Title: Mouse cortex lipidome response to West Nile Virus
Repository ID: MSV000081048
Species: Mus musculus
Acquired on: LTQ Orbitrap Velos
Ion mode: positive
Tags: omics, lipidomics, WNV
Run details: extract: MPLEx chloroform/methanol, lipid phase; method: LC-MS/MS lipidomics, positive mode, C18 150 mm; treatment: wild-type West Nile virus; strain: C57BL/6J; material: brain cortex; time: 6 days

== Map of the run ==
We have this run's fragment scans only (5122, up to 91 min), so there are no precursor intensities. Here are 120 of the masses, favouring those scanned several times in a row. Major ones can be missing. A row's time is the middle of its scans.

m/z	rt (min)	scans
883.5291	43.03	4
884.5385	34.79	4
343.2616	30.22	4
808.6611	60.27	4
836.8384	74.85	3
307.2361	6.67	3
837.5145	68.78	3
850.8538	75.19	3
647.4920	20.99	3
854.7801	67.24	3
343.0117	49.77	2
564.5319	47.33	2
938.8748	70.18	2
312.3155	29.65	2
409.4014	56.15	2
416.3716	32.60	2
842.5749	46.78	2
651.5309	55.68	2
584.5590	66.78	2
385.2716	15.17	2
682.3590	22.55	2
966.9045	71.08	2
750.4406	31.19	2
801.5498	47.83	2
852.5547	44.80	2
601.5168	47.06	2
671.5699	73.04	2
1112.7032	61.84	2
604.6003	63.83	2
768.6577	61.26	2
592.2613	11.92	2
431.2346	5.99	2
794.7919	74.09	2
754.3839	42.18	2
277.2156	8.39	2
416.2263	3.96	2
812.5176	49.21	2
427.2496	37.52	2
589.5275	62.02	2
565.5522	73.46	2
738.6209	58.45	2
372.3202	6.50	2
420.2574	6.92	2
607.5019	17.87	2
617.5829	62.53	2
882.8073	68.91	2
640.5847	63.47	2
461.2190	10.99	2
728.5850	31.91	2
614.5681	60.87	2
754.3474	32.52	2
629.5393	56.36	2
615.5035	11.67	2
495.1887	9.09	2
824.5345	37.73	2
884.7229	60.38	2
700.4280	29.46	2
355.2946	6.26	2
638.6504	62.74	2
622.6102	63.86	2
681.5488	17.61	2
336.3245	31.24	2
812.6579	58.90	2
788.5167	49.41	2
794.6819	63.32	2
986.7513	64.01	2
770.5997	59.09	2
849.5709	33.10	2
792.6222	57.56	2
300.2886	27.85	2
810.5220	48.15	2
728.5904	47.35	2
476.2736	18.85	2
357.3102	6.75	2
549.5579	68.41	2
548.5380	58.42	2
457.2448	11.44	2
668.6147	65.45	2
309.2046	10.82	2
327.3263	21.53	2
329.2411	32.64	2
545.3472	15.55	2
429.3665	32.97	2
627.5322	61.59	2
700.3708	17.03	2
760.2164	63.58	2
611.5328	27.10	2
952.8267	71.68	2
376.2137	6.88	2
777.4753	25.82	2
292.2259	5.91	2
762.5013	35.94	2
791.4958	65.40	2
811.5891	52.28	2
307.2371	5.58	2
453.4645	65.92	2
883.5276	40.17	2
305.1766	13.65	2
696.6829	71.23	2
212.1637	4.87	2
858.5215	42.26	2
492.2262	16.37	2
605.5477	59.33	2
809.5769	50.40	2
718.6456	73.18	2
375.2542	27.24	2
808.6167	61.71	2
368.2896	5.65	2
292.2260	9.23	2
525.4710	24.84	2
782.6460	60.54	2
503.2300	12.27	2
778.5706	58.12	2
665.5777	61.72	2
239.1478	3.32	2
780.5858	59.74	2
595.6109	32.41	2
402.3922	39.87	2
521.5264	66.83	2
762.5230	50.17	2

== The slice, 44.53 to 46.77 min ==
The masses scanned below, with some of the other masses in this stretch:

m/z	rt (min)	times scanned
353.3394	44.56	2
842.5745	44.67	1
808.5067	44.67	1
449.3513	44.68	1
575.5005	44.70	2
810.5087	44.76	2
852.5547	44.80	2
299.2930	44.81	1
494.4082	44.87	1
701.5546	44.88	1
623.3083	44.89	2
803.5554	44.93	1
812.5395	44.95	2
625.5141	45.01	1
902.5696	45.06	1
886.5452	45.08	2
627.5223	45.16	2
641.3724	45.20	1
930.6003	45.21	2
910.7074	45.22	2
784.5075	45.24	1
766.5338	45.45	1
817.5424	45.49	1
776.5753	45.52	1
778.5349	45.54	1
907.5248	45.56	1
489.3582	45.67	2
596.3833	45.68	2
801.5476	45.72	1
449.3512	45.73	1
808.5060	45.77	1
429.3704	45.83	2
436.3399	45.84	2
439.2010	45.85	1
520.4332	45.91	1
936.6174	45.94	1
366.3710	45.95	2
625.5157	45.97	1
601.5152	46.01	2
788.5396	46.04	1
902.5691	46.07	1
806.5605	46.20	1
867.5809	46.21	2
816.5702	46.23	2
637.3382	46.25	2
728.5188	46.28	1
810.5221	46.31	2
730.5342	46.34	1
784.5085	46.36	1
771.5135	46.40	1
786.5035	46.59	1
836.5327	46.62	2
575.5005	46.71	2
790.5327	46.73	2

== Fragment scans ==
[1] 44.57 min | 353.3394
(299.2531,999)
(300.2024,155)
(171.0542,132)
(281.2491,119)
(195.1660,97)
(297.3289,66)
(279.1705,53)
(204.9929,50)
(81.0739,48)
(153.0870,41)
Best ion formula, uncertain: C23H45O2+. This scan alone may not settle the call. Much of the strong signal is not assigned to this ion.

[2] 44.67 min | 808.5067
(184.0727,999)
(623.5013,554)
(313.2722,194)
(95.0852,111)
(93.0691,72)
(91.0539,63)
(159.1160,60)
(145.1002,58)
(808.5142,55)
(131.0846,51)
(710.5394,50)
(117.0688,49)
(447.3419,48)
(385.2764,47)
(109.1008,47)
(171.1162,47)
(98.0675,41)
Lipid: PS 38:6 (C44H74NO10P, [M+H]+).
Peak assignments: 91.0539 C7H7+; 93.0691 C7H9+; 95.0852 C7H11+; 109.1008 C8H13+; 117.0688 C9H9+; 131.0846 C10H11+; 145.1002 C11H13+; 159.1160 C12H15+; 171.1162 C13H15+; 313.2722 C19H37O3+; 808.5142 precursor

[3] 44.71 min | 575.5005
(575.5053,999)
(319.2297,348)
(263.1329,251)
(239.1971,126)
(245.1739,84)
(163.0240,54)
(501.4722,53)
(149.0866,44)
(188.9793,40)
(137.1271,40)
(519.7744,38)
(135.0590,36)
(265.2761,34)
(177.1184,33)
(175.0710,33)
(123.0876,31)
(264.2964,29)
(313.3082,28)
Composition C37H67O4+; not identified further. This scan alone may not settle the call.

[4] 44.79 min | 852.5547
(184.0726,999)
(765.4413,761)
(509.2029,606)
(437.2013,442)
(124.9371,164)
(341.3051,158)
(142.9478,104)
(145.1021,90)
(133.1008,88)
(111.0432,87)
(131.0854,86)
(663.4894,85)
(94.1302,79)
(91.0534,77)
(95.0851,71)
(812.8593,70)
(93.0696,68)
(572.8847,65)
Low-mass fragments fit 133.1008 C10H13+, 131.0854 C10H11+, 95.0851 C7H11+, 93.0696 C7H9+, 91.0534 C7H7+.

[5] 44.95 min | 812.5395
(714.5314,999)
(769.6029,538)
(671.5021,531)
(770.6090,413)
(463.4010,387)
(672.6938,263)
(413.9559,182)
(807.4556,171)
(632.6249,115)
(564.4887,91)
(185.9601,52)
Best ion formula, uncertain: C44H79NO10P+.
Peak assignments: 463.4010 C29H53NO3+•; 714.5314 C43H72NO7+

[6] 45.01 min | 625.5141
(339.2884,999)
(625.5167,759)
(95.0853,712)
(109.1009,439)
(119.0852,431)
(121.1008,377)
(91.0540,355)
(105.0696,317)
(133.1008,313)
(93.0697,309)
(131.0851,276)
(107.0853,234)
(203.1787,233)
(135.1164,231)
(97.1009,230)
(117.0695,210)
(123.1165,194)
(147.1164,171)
C41H69O4+; most likely C41H70O5 as [M+H-H2O]+. No structure assigned. Class: Glycerolipids.
Peak assignments: 91.0540 C7H7+; 93.0697 C7H9+; 95.0853 C7H11+; 97.1009 C7H13+; 105.0696 C8H9+; 107.0853 C8H11+; 109.1009 C8H13+; 117.0695 C9H9+; 119.0852 C9H11+; 121.1008 C9H13+; 123.1165 C9H15+; 131.0851 C10H11+; 133.1008 C10H13+; 135.1164 C10H15+; 147.1164 C11H15+; 203.1787 C15H23+; 339.2884 C21H39O3+; 625.5167 precursor

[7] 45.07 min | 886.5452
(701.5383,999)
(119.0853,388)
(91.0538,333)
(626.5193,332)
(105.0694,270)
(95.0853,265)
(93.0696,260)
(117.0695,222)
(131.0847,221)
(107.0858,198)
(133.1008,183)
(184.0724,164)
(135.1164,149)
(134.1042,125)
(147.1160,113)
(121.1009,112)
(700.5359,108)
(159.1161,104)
Best ion formula, uncertain: C47H82O13P+. The selected precursor is its M+1 isotope peak.

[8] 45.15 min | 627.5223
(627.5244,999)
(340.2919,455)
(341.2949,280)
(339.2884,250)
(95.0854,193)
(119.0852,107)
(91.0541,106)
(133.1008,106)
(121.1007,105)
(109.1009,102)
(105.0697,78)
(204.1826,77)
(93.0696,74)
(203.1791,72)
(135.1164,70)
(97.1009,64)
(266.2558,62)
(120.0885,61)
Low-mass fragments fit 135.1164 C10H15+, 133.1008 C10H13+, 121.1007 C9H13+, 119.0852 C9H11+, 109.1009 C8H13+, 105.0697 C8H9+, 97.1009 C7H13+, 95.0854 C7H11+, 93.0696 C7H9+, 91.0541 C7H7+.

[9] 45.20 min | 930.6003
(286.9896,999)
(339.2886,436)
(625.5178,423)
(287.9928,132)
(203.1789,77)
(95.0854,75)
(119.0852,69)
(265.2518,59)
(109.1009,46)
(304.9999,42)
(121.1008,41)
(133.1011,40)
A weak lead: PI 40:5, C49H85O13P, [M+NH4]+.
Peak assignments: 95.0854 C7H11+; 109.1009 C8H13+; 119.0852 C9H11+; 121.1008 C9H13+; 133.1011 C10H13+; 203.1789 C15H23+; 265.2518 C18H33O+; 339.2886 C21H39O3+

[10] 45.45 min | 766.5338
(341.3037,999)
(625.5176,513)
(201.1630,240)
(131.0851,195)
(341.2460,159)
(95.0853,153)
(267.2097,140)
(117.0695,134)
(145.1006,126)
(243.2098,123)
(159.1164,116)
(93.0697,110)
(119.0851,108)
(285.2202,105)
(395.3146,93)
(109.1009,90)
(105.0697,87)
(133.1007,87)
Composition C43H77NO8P+; not identified further. Class: Glycerophospholipids.
Peak assignments: 93.0697 C7H9+; 95.0853 C7H11+; 105.0697 C8H9+; 109.1009 C8H13+; 117.0695 C9H9+; 119.0851 C9H11+; 131.0851 C10H11+; 133.1007 C10H13+; 145.1006 C11H13+; 159.1164 C12H15+; 201.1630 C15H21+; 243.2098 C18H27+; 267.2097 C20H27+; 285.2202 C20H29O+; 341.2460 C23H33O2+; 341.3037 C21H41O3+; 395.3146 C24H43O4+; 625.5176 C41H69O4+

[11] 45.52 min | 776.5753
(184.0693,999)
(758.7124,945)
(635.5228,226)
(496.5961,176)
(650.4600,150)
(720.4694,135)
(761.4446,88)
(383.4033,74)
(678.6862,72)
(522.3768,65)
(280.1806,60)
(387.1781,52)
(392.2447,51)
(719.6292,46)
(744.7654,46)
Best ion formula, uncertain: C42H83NO9P+.

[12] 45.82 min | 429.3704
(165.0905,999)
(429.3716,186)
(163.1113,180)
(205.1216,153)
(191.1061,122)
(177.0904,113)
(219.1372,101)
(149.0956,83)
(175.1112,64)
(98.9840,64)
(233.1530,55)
Composition C29H49O2+; not identified further. Class: Prenol lipids.
Peak assignments: 149.0956 C10H13O+; 163.1113 C11H15O+; 165.0905 C10H13O2+; 175.1112 C12H15O+; 177.0904 C11H13O2+; 191.1061 C12H15O2+; 205.1216 C13H17O2+; 219.1372 C14H19O2+; 233.1530 C15H21O2+; 429.3716 precursor

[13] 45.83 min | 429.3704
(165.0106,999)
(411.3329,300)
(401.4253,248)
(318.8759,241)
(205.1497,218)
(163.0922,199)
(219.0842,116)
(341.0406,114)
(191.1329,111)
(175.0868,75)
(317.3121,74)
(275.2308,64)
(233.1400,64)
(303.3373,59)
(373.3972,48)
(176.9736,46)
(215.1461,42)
Composition C29H49O2+; not identified further. This scan alone may not settle the call. Much of the strong signal is not assigned to this ion.

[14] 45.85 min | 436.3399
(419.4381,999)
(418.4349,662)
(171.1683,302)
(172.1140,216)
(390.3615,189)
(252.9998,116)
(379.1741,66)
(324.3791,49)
Best ion formula, uncertain: C26H46NO4+.

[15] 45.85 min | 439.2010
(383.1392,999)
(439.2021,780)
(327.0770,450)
C26H32O4P+; most likely C26H31O4P as [M+H]+. No structure assigned.
Peak assignments: 327.0770 C18H16O4P+; 383.1392 C22H24O4P+ (C4H8 lost); 439.2021 precursor

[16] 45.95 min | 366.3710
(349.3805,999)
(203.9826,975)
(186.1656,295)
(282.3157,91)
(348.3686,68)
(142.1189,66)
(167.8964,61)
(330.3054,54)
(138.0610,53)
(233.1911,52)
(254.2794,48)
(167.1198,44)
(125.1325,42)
Composition C24H48NO+; not identified further. This scan alone may not settle the call. Much of the strong signal is not assigned to this ion.

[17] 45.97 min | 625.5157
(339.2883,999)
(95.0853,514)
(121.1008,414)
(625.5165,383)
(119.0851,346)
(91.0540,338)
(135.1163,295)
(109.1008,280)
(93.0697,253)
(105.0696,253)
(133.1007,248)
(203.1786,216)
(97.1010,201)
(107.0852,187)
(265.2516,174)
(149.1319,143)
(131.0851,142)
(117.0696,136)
C41H69O4+; most likely C41H70O5 as [M+H-H2O]+. No structure assigned. Class: Glycerolipids.
Peak assignments: 91.0540 C7H7+; 93.0697 C7H9+; 95.0853 C7H11+; 97.1010 C7H13+; 105.0696 C8H9+; 107.0852 C8H11+; 109.1008 C8H13+; 117.0696 C9H9+; 119.0851 C9H11+; 121.1008 C9H13+; 131.0851 C10H11+; 133.1007 C10H13+; 135.1163 C10H15+; 149.1319 C11H17+; 203.1786 C15H23+; 265.2516 C18H33O+; 339.2883 C21H39O3+; 625.5165 precursor

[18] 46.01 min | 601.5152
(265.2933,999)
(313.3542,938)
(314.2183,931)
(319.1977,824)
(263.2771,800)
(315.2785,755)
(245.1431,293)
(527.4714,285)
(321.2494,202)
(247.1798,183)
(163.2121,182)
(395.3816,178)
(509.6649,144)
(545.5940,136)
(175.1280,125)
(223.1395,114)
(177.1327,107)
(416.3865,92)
Best ion formula, uncertain: C39H69O4+. This scan alone may not settle the call. Much of the strong signal is not assigned to this ion.

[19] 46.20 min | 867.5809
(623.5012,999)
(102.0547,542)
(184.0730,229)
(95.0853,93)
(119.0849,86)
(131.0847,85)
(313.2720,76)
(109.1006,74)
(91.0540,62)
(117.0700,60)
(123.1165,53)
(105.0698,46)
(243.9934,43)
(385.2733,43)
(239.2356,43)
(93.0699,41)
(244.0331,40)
Likely the lipid PS 41:6 (C47H80NO10P, [M+NH4]+).
Peak assignments: 91.0540 C7H7+; 93.0699 C7H9+; 95.0853 C7H11+; 102.0547 C4H8NO2+; 105.0698 C8H9+; 109.1006 C8H13+; 117.0700 C9H9+; 119.0849 C9H11+; 123.1165 C9H15+; 131.0847 C10H11+; 184.0730 C5H15NO4P+; 239.2356 C16H31O+; 313.2720 C19H37O3+; 385.2733 C25H37O3+

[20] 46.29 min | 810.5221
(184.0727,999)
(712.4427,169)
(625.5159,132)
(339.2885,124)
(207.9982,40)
C44H77NO10P+; most likely C44H76NO10P as [M+H]+. No structure assigned. Class: Glycerophospholipids.
Peak assignments: 184.0727 C5H15NO4P+; 339.2885 C21H39O3+; 712.4427 C42H65O7P+•

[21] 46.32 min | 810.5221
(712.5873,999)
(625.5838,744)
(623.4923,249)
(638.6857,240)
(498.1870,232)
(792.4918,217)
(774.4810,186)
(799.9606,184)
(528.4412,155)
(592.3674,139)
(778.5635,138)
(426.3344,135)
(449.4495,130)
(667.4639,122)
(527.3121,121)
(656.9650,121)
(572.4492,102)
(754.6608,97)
Composition C44H77NO10P+; not identified further. This scan alone may not settle the call.

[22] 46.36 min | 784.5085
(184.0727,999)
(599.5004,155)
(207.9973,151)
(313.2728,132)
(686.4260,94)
C42H75NO10P+; most likely C42H74NO10P as [M+H]+. No structure assigned. Class: Glycerophospholipids.
Peak assignments: 184.0727 C5H15NO4P+; 313.2728 C19H37O3+; 599.5004 C39H67O4+

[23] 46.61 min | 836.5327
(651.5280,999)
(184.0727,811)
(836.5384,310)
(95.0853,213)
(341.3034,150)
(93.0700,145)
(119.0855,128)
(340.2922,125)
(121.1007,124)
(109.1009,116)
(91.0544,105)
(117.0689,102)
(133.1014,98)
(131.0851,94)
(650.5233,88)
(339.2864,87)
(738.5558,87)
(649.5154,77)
Low-mass fragments fit 133.1014 C10H13+, 131.0851 C10H11+, 121.1007 C9H13+, 119.0855 C9H11+, 117.0689 C9H9+, 109.1009 C8H13+, 95.0853 C7H11+, 93.0700 C7H9+, 91.0544 C7H7+.

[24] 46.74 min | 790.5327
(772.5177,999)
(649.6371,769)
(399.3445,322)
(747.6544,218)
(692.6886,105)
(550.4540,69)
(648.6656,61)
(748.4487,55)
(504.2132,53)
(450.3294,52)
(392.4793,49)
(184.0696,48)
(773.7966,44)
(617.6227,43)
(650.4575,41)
Best ion formula, uncertain: C45H77NO8P+. This scan alone may not settle the call.

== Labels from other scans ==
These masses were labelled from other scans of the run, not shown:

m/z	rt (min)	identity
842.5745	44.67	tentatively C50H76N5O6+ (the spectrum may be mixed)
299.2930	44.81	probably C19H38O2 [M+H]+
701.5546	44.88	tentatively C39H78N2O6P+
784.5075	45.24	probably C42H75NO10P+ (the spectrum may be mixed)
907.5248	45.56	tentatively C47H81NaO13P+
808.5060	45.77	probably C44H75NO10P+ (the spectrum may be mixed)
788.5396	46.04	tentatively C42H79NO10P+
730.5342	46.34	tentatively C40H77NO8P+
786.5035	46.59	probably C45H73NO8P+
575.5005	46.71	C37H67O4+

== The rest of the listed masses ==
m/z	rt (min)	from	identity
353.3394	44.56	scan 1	tentatively C23H45O2+ (the spectrum may be mixed)
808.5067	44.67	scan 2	PS 38:6, C44H74NO10P [M+H]+
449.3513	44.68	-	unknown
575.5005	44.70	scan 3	probably C37H67O4+
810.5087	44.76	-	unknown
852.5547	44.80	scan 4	unknown
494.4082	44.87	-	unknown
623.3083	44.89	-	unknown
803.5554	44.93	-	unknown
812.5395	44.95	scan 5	tentatively C44H79NO10P+
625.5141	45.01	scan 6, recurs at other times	probably C41H70O5 [M+H-H2O]+ (perhaps background, or a peak's tail)
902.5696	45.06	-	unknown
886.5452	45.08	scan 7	perhaps an isotope peak of C47H82O13P+
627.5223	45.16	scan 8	unknown
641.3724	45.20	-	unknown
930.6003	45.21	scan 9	tentatively PI 40:5, C49H85O13P [M+NH4]+
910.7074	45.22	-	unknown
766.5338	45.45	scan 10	C43H77NO8P+
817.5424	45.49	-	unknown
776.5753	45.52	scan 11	tentatively C42H83NO9P+
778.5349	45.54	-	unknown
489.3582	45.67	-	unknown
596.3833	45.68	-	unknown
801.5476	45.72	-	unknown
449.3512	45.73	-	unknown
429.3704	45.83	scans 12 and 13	C29H49O2+
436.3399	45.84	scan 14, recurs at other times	tentatively C26H46NO4+ (perhaps background, or a peak's tail)
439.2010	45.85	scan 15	probably C26H31O4P [M+H]+
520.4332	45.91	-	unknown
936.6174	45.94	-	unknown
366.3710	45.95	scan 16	probably C24H48NO+ (the spectrum may be mixed)
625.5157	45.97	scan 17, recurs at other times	probably C41H70O5 [M+H-H2O]+ (perhaps background, or a peak's tail)
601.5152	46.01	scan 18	tentatively C39H69O4+ (the spectrum may be mixed)
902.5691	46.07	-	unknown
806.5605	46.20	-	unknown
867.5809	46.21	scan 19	likely PS 41:6, C47H80NO10P [M+NH4]+
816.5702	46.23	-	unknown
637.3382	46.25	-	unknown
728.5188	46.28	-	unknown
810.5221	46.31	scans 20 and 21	probably C44H76NO10P [M+H]+
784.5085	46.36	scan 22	probably C42H74NO10P [M+H]+
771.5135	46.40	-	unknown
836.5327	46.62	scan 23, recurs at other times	unknown (perhaps background, or a peak's tail)
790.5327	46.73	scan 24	tentatively C45H77NO8P+